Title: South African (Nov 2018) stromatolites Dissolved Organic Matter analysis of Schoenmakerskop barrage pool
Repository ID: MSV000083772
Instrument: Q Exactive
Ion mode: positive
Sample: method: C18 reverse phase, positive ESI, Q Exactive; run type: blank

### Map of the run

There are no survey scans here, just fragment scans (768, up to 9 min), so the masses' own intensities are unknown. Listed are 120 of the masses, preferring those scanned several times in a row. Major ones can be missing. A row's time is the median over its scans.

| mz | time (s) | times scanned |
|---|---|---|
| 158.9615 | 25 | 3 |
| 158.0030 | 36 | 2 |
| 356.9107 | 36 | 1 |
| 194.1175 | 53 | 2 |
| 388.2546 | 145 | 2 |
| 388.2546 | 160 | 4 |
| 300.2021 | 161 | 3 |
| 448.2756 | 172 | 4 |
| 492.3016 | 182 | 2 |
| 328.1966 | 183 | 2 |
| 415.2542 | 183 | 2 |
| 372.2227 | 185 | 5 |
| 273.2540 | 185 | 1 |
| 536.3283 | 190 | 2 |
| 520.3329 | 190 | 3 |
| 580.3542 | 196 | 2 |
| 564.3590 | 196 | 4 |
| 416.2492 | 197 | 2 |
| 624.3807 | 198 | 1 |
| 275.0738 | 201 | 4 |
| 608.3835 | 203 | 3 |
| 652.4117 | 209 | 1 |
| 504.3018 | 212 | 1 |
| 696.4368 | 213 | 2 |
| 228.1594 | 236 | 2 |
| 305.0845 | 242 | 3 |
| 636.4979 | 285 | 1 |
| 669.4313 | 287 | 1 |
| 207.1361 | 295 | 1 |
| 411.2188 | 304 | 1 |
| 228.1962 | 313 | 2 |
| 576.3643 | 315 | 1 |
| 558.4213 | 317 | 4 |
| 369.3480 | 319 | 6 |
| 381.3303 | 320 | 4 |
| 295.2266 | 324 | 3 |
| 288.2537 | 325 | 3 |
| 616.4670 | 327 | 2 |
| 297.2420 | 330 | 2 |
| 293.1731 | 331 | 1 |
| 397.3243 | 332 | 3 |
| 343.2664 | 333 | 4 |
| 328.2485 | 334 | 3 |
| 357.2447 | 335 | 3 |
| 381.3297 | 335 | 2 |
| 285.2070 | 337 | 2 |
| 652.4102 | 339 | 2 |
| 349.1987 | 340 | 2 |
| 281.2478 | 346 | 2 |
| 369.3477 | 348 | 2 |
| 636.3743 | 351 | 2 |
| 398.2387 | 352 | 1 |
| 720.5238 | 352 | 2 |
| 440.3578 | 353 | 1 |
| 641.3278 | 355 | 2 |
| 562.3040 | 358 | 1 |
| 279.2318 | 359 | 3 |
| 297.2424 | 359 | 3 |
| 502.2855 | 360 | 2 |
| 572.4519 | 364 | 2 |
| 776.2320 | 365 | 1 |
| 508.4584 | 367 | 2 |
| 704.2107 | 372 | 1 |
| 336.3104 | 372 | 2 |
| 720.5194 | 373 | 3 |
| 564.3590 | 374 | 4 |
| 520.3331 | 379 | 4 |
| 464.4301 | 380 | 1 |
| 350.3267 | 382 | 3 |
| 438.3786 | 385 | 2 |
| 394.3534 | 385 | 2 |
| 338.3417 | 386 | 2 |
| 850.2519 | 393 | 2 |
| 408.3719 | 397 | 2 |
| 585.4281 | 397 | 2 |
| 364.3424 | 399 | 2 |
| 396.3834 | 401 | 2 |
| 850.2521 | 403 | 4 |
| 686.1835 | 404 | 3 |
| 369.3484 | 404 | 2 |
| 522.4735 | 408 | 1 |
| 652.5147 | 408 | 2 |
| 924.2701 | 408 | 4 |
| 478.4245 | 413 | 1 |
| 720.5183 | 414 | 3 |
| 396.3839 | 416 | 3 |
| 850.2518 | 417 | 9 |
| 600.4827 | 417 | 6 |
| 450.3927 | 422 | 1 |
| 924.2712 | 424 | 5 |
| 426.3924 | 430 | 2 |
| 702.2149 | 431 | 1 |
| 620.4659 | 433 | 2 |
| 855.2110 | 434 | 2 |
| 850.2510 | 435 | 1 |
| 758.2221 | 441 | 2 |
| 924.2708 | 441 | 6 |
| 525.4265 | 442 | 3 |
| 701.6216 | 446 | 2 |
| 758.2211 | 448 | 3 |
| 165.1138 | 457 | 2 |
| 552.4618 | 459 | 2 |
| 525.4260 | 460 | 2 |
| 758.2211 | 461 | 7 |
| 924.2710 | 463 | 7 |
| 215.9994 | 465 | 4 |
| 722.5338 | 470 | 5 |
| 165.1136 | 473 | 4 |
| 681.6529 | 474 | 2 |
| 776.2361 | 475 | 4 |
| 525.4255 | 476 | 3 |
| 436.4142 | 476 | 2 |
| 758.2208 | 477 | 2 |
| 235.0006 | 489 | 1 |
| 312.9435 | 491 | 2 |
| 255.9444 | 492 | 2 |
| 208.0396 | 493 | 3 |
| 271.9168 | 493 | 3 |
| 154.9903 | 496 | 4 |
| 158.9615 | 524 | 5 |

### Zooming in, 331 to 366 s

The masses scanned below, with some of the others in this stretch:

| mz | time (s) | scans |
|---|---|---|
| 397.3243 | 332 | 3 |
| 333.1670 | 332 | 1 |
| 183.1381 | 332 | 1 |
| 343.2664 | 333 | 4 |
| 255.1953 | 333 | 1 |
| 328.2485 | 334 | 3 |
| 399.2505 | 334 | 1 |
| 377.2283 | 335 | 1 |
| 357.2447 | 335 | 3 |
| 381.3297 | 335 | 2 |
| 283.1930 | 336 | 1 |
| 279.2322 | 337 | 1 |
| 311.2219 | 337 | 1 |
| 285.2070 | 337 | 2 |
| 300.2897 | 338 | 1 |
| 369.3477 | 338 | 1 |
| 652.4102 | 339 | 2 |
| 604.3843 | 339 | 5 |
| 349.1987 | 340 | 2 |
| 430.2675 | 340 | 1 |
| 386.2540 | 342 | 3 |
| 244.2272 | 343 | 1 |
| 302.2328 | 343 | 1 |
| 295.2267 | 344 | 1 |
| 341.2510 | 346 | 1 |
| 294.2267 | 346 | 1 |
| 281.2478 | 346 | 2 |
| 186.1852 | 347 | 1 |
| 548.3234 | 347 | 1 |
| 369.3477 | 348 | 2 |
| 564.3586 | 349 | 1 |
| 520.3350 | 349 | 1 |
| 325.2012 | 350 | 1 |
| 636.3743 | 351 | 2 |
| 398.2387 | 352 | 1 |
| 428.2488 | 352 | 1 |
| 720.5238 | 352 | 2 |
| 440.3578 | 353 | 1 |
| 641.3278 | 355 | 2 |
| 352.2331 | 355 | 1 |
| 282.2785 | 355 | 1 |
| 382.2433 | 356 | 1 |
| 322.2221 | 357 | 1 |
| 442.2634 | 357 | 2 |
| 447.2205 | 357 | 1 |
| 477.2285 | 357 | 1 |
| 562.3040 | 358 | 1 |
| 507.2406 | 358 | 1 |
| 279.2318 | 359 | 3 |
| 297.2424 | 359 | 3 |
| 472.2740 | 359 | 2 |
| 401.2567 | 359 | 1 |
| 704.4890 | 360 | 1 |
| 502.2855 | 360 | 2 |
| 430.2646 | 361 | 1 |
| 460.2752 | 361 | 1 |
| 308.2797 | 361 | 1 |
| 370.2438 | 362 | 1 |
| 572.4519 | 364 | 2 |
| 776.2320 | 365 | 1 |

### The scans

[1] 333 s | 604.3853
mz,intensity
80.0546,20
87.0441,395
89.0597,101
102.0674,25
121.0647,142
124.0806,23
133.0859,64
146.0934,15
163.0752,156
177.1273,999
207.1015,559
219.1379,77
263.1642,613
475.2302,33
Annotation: [M+NH4]+ of C34H50O8, probably Cc1cc(CCC(=O)OCCOCCOCCOC(=O)CCc2cc(C)c(O)c(C(C)(C)C)c2)cc(C(C)(C)C)c1O. (p = 0.84). Likely class: Benzene and substituted derivatives.
Chance of each structure for C34H50O8 [M+NH4]+: Cc1cc(CCC(=O)OCCOCCOCCOC(=O)CCc2cc(C)c(O)c(C(C)(C)C)c2)cc(C(C)(C)C)c1O: 0.84; not listed: 0.16
Annotated peaks: m/z 87.0441 C4H7O2+; m/z 121.0647 C8H9O+; m/z 163.0752 C10H11O2+; m/z 177.1273 C12H17O+; m/z 207.1015 C12H15O3+; m/z 219.1379 C14H19O2+; m/z 263.1642 C16H23O3+

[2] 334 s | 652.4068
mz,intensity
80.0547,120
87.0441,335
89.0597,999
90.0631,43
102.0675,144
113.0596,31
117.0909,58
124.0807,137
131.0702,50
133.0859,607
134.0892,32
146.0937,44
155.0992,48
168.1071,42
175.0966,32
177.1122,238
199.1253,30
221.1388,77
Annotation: [M+NH4]+ of C28H58O15; probably HO-PEG14-OH, OCCOCCOCCOCCOCCOCCOCCOCCOCCOCCOCCOCCOCCOCCO or a near isomer. (p = 0.79).
Chance of each structure for C28H58O15 [M+NH4]+: HO-PEG14-OH, OCCOCCOCCOCCOCCOCCOCCOCCOCCOCCOCCOCCOCCOCCO: 0.41; not listed: 0.59
Annotated peaks: m/z 87.0441 C4H7O2+; m/z 89.0597 C4H9O2+; m/z 117.0909 C6H13O2+; m/z 131.0702 C6H11O3+; m/z 177.1122 C8H17O4+; m/z 221.1388 C10H21O5+

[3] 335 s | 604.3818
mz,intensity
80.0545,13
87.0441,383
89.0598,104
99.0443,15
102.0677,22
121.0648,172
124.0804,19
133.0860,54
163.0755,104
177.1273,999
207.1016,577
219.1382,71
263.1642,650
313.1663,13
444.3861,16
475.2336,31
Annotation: [M+NH4]+ of C34H50O8, probably Cc1cc(CCC(=O)OCCOCCOCCOC(=O)CCc2cc(C)c(O)c(C(C)(C)C)c2)cc(C(C)(C)C)c1O. (p = 0.84). Likely class: Benzene and substituted derivatives.
Chance of each structure for C34H50O8 [M+NH4]+: Cc1cc(CCC(=O)OCCOCCOCCOC(=O)CCc2cc(C)c(O)c(C(C)(C)C)c2)cc(C(C)(C)C)c1O: 0.84; not listed: 0.16
Annotated peaks: m/z 87.0441 C4H7O2+; m/z 121.0648 C8H9O+; m/z 163.0755 C10H11O2+; m/z 177.1273 C12H17O+; m/z 207.1016 C12H15O3+; m/z 219.1382 C14H19O2+; m/z 263.1642 C16H23O3+

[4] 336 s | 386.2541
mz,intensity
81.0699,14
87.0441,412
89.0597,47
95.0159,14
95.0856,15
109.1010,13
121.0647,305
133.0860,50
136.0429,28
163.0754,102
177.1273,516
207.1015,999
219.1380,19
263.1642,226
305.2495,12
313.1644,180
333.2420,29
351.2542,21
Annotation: [M+NH4]+ of C20H32O6, probably Cc1cc(CCC(=O)OCCOCCOCCO)cc(C(C)(C)C)c1O. (p = 0.80). Likely class: Benzene and substituted derivatives.
Chance of each structure for C20H32O6 [M+NH4]+: Cc1cc(CCC(=O)OCCOCCOCCO)cc(C(C)(C)C)c1O: 0.80; not listed: 0.20
Annotated peaks: m/z 87.0441 C4H7O2+; m/z 89.0597 C4H9O2+; m/z 121.0647 C8H9O+; m/z 163.0754 C10H11O2+; m/z 177.1273 C12H17O+; m/z 207.1015 C12H15O3+; m/z 313.1644 C16H25O6+ (C4H11N lost)

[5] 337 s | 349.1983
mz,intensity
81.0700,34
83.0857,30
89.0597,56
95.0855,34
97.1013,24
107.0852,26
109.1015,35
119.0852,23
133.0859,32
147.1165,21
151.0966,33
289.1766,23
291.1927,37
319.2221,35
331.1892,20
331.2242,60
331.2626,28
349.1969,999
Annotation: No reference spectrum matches. Formula: undetermined. Neutral losses: C2H4O2 to 289.1766. By mass alone: 147.1165 C11H15+, 119.0852 C9H11+, 109.1015 C8H13+, 107.0852 C8H11+, 97.1013 C7H13+, 95.0855 C7H11+, 89.0597 C4H9O2+, 83.0857 C6H11+, 81.0700 C6H9+. Possible markers: 89.0597 (polyethylene glycol unit).

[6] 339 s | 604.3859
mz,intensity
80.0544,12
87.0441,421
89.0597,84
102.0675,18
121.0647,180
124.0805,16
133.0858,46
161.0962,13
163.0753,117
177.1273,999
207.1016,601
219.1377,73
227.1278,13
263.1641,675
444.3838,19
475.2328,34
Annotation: [M+NH4]+ of C34H50O8, probably Cc1cc(CCC(=O)OCCOCCOCCOC(=O)CCc2cc(C)c(O)c(C(C)(C)C)c2)cc(C(C)(C)C)c1O. (p = 0.84).
Chance of each structure for C34H50O8 [M+NH4]+: Cc1cc(CCC(=O)OCCOCCOCCOC(=O)CCc2cc(C)c(O)c(C(C)(C)C)c2)cc(C(C)(C)C)c1O: 0.84; not listed: 0.16
Annotated peaks: m/z 87.0441 C4H7O2+; m/z 121.0647 C8H9O+; m/z 163.0753 C10H11O2+; m/z 177.1273 C12H17O+; m/z 207.1016 C12H15O3+; m/z 219.1377 C14H19O2+; m/z 263.1641 C16H23O3+

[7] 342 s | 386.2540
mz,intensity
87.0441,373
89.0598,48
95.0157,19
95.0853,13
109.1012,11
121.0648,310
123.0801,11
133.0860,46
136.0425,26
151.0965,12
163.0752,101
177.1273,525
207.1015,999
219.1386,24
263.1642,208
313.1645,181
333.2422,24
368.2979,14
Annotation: [M+NH4]+ of C20H32O6, probably Cc1cc(CCC(=O)OCCOCCOCCO)cc(C(C)(C)C)c1O. (p = 0.80). Likely class: Benzene and substituted derivatives.
Chance of each structure for C20H32O6 [M+NH4]+: Cc1cc(CCC(=O)OCCOCCOCCO)cc(C(C)(C)C)c1O: 0.80; not listed: 0.20
Annotated peaks: m/z 87.0441 C4H7O2+; m/z 89.0598 C4H9O2+; m/z 121.0648 C8H9O+; m/z 163.0752 C10H11O2+; m/z 177.1273 C12H17O+; m/z 207.1015 C12H15O3+; m/z 313.1645 C16H25O6+ (C4H11N lost)

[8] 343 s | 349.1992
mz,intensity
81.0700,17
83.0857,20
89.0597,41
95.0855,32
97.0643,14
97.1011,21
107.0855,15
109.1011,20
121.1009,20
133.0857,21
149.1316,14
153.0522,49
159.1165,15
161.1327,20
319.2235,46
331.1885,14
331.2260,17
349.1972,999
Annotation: Tentative composition C18H30NaO5+. (p = 0.57).
Annotated peaks: m/z 81.0700 C6H9+; m/z 83.0857 C6H11+; m/z 95.0855 C7H11+; m/z 97.0643 C6H9O+; m/z 97.1011 C7H13+; m/z 107.0855 C8H11+; m/z 109.1011 C8H13+; m/z 121.1009 C9H13+; m/z 149.1316 C11H17+; m/z 153.0522 C6H10NaO3+; m/z 159.1165 C12H15+; m/z 161.1327 C12H17+; m/z 331.1885 C18H28NaO4+ (H2O lost); m/z 349.1972 precursor

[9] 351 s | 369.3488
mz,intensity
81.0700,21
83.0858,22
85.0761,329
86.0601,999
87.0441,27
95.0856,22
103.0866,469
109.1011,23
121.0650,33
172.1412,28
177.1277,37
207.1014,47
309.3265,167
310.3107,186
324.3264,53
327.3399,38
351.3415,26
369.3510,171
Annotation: C22H45N2O2+; most likely C22H44N2O2 as [M+H]+. No structure assigned. (p = 0.97).
Chance of each structure for C22H44N2O2 [M+H]+: CCCCCCCCCCCCCCCCCC(=O)NCCNC(C)=O (in silico): 0.17; not listed: 0.83
Annotated peaks: m/z 85.0761 C4H9N2+; m/z 86.0601 C4H8NO+; m/z 103.0866 C4H11N2O+; m/z 309.3265 C20H41N2+ (C2H4O2 lost); m/z 310.3107 C20H40NO+ (C2H5NO lost); m/z 324.3264 C21H42NO+ (CH3NO lost); m/z 369.3510 precursor

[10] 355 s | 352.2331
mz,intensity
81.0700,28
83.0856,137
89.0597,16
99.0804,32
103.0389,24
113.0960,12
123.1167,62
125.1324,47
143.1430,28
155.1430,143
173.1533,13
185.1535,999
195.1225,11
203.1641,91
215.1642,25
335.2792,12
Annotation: C16H34NO7+; most likely C16H30O7 as [M+NH4]+. No structure assigned. (p = 0.98). Likely class: Carboxylic acids and derivatives.
Annotated peaks: m/z 83.0856 C6H11+; m/z 123.1167 C9H15+; m/z 125.1324 C9H17+; m/z 155.1430 C10H19O+; m/z 185.1535 C11H21O2+; m/z 203.1641 C11H23O3+

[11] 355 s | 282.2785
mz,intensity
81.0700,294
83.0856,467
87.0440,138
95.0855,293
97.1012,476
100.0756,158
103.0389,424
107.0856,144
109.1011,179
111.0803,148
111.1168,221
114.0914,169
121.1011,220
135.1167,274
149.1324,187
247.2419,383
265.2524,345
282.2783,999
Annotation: Tentatively the lipid FA 18:1 amide (C18H35NO, [M+H]+). (p = 0.52).
Annotated peaks: m/z 81.0700 C6H9+; m/z 83.0856 C6H11+; m/z 95.0855 C7H11+; m/z 97.1012 C7H13+; m/z 100.0756 C5H10NO+; m/z 107.0856 C8H11+; m/z 109.1011 C8H13+; m/z 111.0803 C7H11O+; m/z 111.1168 C8H15+; m/z 114.0914 C6H12NO+; m/z 121.1011 C9H13+; m/z 135.1167 C10H15+; m/z 149.1324 C11H17+; m/z 247.2419 C18H31+ (H2O + NH3 lost); m/z 265.2524 C18H33O+ (NH3 lost); m/z 282.2783 precursor

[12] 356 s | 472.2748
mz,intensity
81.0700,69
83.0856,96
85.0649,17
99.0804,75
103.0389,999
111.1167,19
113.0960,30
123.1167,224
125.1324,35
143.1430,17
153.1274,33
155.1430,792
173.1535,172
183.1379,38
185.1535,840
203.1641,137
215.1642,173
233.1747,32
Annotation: C20H42NO11+; most likely C20H38O11 as [M+NH4]+. No structure assigned. (p = 0.86).
Annotated peaks: m/z 81.0700 C6H9+; m/z 83.0856 C6H11+; m/z 99.0804 C6H11O+; m/z 103.0389 C4H7O3+; m/z 123.1167 C9H15+; m/z 155.1430 C10H19O+; m/z 173.1535 C10H21O2+; m/z 185.1535 C11H21O2+; m/z 203.1641 C11H23O3+; m/z 215.1642 C12H23O3+

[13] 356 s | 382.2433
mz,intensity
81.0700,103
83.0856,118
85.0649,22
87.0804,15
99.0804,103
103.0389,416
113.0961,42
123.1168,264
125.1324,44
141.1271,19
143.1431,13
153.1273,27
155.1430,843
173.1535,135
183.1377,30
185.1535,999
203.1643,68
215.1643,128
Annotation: C17H36NO8+; most likely C17H32O8 as [M+NH4]+. No structure assigned. (p = 0.96).
Annotated peaks: m/z 81.0700 C6H9+; m/z 83.0856 C6H11+; m/z 99.0804 C6H11O+; m/z 103.0389 C4H7O3+; m/z 113.0961 C7H13O+; m/z 123.1168 C9H15+; m/z 125.1324 C9H17+; m/z 155.1430 C10H19O+; m/z 173.1535 C10H21O2+; m/z 185.1535 C11H21O2+; m/z 203.1643 C11H23O3+; m/z 215.1643 C12H23O3+

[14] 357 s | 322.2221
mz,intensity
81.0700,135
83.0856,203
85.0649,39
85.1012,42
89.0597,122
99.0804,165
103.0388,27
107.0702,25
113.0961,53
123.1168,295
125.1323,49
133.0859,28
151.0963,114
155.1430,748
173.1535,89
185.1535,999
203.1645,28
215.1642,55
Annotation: C15H32NO6+; most likely C15H28O6 as [M+NH4]+. No structure assigned. (p = 0.98).
Chance of each structure for C15H28O6 [M+NH4]+: 9-(acetyloxymethoxy)nonoxymethyl acetate, CC(=O)OCOCCCCCCCCCOCOC(C)=O: 0.16; not listed: 0.84
Annotated peaks: m/z 81.0700 C6H9+; m/z 83.0856 C6H11+; m/z 85.1012 C6H13+; m/z 89.0597 C4H9O2+; m/z 99.0804 C6H11O+; m/z 113.0961 C7H13O+; m/z 123.1168 C9H15+; m/z 125.1323 C9H17+; m/z 151.0963 C6H15O4+; m/z 155.1430 C10H19O+; m/z 173.1535 C10H21O2+; m/z 185.1535 C11H21O2+; m/z 215.1642 C12H23O3+

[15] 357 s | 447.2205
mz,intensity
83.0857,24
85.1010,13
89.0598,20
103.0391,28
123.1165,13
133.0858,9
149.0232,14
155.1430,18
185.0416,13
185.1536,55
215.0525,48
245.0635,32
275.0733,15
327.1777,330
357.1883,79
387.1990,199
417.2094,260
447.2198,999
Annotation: C19H36NaO10+; most likely C19H36O10 as [M+Na]+. No structure assigned. Another ion of the same compound would help confirm this. (p = 0.79).
Annotated peaks: m/z 83.0857 C6H11+; m/z 85.1010 C6H13+; m/z 89.0598 C4H9O2+; m/z 103.0391 C4H7O3+; m/z 149.0232 C8H5O3+; m/z 155.1430 C10H19O+; m/z 185.1536 C11H21O2+; m/z 215.0525 C7H12NaO6+; m/z 245.0635 C8H14NaO7+; m/z 275.0733 C9H16NaO8+; m/z 327.1777 C15H28NaO6+; m/z 357.1883 C16H30NaO7+ (C3H6O3 lost); m/z 387.1990 C17H32NaO8+ (C2H4O2 lost); m/z 417.2094 C18H34NaO9+ (CH2O lost); m/z 447.2198 precursor

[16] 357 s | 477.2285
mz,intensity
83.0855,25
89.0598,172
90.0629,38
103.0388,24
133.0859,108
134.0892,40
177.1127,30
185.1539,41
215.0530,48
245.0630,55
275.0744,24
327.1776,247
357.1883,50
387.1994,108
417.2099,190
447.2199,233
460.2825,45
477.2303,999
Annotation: Tentative composition C20H38NaO11+. (p = 0.66).
Annotated peaks: m/z 83.0855 C6H11+; m/z 89.0598 C4H9O2+; m/z 103.0388 C4H7O3+; m/z 177.1127 C8H17O4+; m/z 185.1539 C11H21O2+; m/z 215.0530 C7H12NaO6+; m/z 245.0630 C8H14NaO7+; m/z 275.0744 C9H16NaO8+; m/z 327.1776 C15H28NaO6+; m/z 357.1883 C16H30NaO7+; m/z 417.2099 C18H34NaO9+ (C2H4O2 lost); m/z 447.2199 C19H36NaO10+ (CH2O lost); m/z 477.2303 precursor

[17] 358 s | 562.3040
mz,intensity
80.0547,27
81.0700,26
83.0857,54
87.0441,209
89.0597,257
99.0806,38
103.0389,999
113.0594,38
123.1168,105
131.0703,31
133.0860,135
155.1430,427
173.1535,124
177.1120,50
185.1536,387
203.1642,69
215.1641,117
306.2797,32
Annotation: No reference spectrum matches. Formula candidates: C27H48NO9S+ 0.19; C30H44NO9+ 0.11. By mass alone: 155.1430 C10H19O+, 123.1168 C9H15+, 103.0389 C4H7O3+, 89.0597 C4H9O2+, 87.0441 C4H7O2+, 83.0857 C6H11+. Possible markers: 89.0597 (polyethylene glycol unit).

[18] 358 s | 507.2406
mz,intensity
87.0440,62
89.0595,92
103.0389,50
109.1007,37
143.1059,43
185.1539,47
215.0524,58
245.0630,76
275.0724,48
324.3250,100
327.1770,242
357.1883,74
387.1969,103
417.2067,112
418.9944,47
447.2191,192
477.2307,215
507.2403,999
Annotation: C21H40NaO12+; most likely C21H40O12 as [M+Na]+. No structure assigned. Another ion of the same compound would help confirm this. (p = 0.83).
Annotated peaks: m/z 87.0440 C4H7O2+; m/z 89.0595 C4H9O2+; m/z 103.0389 C4H7O3+; m/z 109.1007 C8H13+; m/z 143.1059 C8H15O2+; m/z 185.1539 C11H21O2+; m/z 215.0524 C7H12NaO6+; m/z 245.0630 C8H14NaO7+; m/z 275.0724 C9H16NaO8+; m/z 327.1770 C15H28NaO6+; m/z 357.1883 C16H30NaO7+; m/z 447.2191 C19H36NaO10+ (C2H4O2 lost); m/z 477.2307 C20H38NaO11+ (CH2O lost); m/z 507.2403 precursor

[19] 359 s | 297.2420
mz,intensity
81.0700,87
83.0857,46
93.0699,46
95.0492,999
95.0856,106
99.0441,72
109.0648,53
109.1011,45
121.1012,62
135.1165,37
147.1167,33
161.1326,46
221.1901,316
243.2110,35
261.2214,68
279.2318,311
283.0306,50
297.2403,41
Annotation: Ion formula C18H33O3+; adduct and structure open. (p = 0.98).
Annotated peaks: m/z 81.0700 C6H9+; m/z 83.0857 C6H11+; m/z 93.0699 C7H9+; m/z 95.0492 C6H7O+; m/z 95.0856 C7H11+; m/z 99.0441 C5H7O2+; m/z 109.0648 C7H9O+; m/z 109.1011 C8H13+; m/z 121.1012 C9H13+; m/z 161.1326 C12H17+; m/z 221.1901 C15H25O+ (C3H8O2 lost); m/z 261.2214 C18H29O+ (2 H2O lost); m/z 279.2318 C18H31O2+ (H2O lost); m/z 297.2403 precursor

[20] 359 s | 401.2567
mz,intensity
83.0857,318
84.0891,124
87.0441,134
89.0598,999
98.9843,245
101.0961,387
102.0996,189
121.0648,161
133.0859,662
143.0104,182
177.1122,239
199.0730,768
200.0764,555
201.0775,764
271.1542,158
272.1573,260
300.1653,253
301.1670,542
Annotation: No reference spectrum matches. Formula: undetermined. By mass alone: 121.0648 C8H9O+, 101.0961 C6H13O+, 89.0598 C4H9O2+, 87.0441 C4H7O2+, 83.0857 C6H11+. Possible markers: 89.0598 (polyethylene glycol unit).

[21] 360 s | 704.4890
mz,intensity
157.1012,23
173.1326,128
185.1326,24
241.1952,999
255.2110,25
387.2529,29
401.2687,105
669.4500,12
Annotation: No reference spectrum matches. Formula candidates: C44H66NO6+ 0.60; C37H71NO9P+ 0.12. If C44H66NO6+: assigned product ions: 401.2687 C25H37O4+, 241.1952 C18H25+, 173.1326 C13H17+.

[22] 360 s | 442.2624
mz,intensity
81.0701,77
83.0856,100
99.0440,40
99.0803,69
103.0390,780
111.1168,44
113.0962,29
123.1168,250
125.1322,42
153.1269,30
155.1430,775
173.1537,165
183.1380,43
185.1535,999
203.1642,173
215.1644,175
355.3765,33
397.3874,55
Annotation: C19H40NO10+; most likely C19H36O10 as [M+NH4]+. No structure assigned. (p = 0.86).
Annotated peaks: m/z 81.0701 C6H9+; m/z 83.0856 C6H11+; m/z 99.0803 C6H11O+; m/z 103.0390 C4H7O3+; m/z 111.1168 C8H15+; m/z 123.1168 C9H15+; m/z 125.1322 C9H17+; m/z 155.1430 C10H19O+; m/z 173.1537 C10H21O2+; m/z 183.1380 C11H19O2+; m/z 185.1535 C11H21O2+; m/z 203.1642 C11H23O3+; m/z 215.1644 C12H23O3+

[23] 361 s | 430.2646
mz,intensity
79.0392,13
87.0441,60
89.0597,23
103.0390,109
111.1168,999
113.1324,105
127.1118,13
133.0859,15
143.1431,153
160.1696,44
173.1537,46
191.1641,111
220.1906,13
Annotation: Tentative composition C18H40NO10+. Another ion of the same compound would help confirm this. (p = 0.89).
Annotated peaks: m/z 87.0441 C4H7O2+; m/z 103.0390 C4H7O3+; m/z 111.1168 C8H15+; m/z 113.1324 C8H17+; m/z 143.1431 C9H19O+; m/z 160.1696 C9H22NO+; m/z 173.1537 C10H21O2+; m/z 191.1641 C10H23O3+

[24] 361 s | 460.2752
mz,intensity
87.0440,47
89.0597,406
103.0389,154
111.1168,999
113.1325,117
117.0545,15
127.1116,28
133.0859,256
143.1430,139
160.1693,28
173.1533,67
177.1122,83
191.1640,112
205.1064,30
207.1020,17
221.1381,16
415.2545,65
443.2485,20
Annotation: Tentative composition C19H42NO11+. A better scan would help confirm this. (p = 0.71).
Chance of each structure for C19H38O11 [M+NH4]+: O=COCCOCCOCCOCCOCCOCCOCCOCCOCCO (in silico): 0.10; not listed: 0.90
Annotated peaks: m/z 87.0440 C4H7O2+; m/z 89.0597 C4H9O2+; m/z 103.0389 C4H7O3+; m/z 111.1168 C8H15+; m/z 113.1325 C8H17+; m/z 143.1430 C9H19O+; m/z 173.1533 C10H21O2+; m/z 177.1122 C8H17O4+; m/z 191.1640 C10H23O3+; m/z 415.2545 C18H39O10+ (CH3NO lost)

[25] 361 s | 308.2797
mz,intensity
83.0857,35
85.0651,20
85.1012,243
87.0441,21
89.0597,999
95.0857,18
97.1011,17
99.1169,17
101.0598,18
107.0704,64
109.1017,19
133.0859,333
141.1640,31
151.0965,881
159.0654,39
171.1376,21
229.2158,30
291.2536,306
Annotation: Tentatively 2-[2-(2-decoxyethoxy)ethoxy]ethanol, CCCCCCCCCCOCCOCCOCCO or a related isomer (C16H34O4, [M+NH4]+). (p = 0.56). Likely class: Organooxygen compounds.
Annotated peaks: m/z 85.1012 C6H13+; m/z 107.0704 C4H11O3+; m/z 151.0965 C6H15O4+; m/z 291.2536 C16H35O4+ (NH3 lost)

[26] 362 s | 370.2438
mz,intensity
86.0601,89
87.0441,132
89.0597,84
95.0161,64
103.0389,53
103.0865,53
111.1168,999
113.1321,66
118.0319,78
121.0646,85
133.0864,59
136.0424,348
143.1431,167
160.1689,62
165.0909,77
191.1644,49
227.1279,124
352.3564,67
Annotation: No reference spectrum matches. Formula: undetermined. By mass alone: 160.1689 C9H22NO+, 143.1431 C9H19O+, 113.1321 C8H17+, 111.1168 C8H15+, 103.0865 C4H11N2O+, 103.0389 C4H7O3+, 89.0597 C4H9O2+, 87.0441 C4H7O2+, 86.0601 C4H8NO+.

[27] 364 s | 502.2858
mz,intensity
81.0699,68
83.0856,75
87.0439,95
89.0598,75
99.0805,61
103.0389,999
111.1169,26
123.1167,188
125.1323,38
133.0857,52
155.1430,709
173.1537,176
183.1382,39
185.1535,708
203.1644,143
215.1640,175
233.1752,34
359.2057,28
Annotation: Appears at about the same time as scan 18, and together they fit one molecule, C21H40O12, as [M+Na]+ there and [M+NH4]+ here. The ion is then C21H44NO12+.
Annotated peaks: m/z 81.0699 C6H9+; m/z 83.0856 C6H11+; m/z 87.0439 C4H7O2+; m/z 89.0598 C4H9O2+; m/z 99.0805 C6H11O+; m/z 103.0389 C4H7O3+; m/z 123.1167 C9H15+; m/z 155.1430 C10H19O+; m/z 173.1537 C10H21O2+; m/z 185.1535 C11H21O2+; m/z 203.1644 C11H23O3+; m/z 215.1640 C12H23O3+

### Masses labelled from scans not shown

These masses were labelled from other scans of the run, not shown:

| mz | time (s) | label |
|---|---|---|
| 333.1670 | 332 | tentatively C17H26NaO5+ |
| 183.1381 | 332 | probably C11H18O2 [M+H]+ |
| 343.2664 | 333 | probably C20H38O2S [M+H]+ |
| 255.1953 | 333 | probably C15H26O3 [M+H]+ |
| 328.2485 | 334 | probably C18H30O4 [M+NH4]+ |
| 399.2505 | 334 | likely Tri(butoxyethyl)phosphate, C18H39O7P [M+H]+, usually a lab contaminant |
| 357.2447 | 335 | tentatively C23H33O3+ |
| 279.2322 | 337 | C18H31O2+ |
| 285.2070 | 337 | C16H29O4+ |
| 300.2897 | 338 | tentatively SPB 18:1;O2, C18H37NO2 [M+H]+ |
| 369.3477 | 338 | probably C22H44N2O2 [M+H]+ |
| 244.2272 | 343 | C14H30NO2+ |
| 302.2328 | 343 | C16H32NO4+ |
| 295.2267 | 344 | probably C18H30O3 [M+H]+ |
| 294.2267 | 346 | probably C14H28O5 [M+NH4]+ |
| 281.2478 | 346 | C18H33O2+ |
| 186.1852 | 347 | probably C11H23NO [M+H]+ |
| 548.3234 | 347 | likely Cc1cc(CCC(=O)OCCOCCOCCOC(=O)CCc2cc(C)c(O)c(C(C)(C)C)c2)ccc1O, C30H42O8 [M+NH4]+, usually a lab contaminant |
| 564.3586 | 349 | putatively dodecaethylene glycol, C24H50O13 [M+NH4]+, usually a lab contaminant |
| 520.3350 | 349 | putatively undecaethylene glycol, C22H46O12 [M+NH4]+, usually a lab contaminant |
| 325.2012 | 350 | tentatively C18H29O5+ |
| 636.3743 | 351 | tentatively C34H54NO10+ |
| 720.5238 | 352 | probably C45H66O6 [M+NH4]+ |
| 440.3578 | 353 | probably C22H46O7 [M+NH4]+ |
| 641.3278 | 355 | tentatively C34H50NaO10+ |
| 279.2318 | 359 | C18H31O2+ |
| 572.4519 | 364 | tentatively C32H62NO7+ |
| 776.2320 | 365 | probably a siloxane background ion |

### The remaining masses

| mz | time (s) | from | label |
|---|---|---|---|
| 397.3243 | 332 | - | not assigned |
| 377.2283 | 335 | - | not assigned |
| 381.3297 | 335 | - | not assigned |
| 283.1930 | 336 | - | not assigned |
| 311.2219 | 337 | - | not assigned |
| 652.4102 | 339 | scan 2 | likely HO-PEG14-OH or an isomer, C28H58O15 [M+NH4]+, usually a lab contaminant |
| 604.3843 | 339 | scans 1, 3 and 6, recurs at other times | likely Cc1cc(CCC(=O)OCCOCCOCCOC(=O)CCc2cc(C)c(O)c(C(C)(C)C)c2)cc(C(C)(C)C)c1O, C34H50O8 [M+NH4]+, usually a lab contaminant (perhaps background, or a peak's tail) |
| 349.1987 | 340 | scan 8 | tentatively C18H30NaO5+ |
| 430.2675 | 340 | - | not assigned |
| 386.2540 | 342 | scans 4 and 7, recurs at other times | likely Cc1cc(CCC(=O)OCCOCCOCCO)cc(C(C)(C)C)c1O, C20H32O6 [M+NH4]+, usually a lab contaminant (perhaps background, or a peak's tail) |
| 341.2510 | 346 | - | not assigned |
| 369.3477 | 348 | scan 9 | probably C22H44N2O2 [M+H]+ |
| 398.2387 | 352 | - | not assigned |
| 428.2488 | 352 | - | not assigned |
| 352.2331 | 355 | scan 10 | probably C16H30O7 [M+NH4]+ |
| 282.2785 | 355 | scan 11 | tentatively FA 18:1 amide, C18H35NO [M+H]+, usually a lab contaminant |
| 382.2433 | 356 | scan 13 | probably C17H32O8 [M+NH4]+ |
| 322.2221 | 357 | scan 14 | probably C15H28O6 [M+NH4]+ |
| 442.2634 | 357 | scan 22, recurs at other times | probably C19H36O10 [M+NH4]+ (perhaps background, or a peak's tail) |
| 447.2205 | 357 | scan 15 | probably C19H36O10 [M+Na]+ |
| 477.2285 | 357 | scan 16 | tentatively C20H38NaO11+ |
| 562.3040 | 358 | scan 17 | not assigned |
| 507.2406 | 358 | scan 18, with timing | probably [M+Na]+ of the molecule that gives 502.2855 (C21H40O12) |
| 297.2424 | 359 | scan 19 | C18H33O3+ |
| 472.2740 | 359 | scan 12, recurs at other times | probably C20H38O11 [M+NH4]+ (perhaps background, or a peak's tail) |
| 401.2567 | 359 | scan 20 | not assigned |
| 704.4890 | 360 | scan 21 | not assigned |
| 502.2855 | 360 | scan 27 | probably C21H40O12 [M+NH4]+ |
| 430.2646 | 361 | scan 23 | tentatively C18H40NO10+ |
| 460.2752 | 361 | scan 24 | tentatively C19H42NO11+ |
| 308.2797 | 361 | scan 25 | tentatively 2-[2-(2-decoxyethoxy)ethoxy]ethanol or an isomer, C16H34O4 [M+NH4]+, usually a lab contaminant |
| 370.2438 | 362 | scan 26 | not assigned |

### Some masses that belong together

- At 360 s, 2 masses probably come from one molecule, C21H40O12: 502.2855 [M+NH4]+ and 507.2406 [M+Na]+.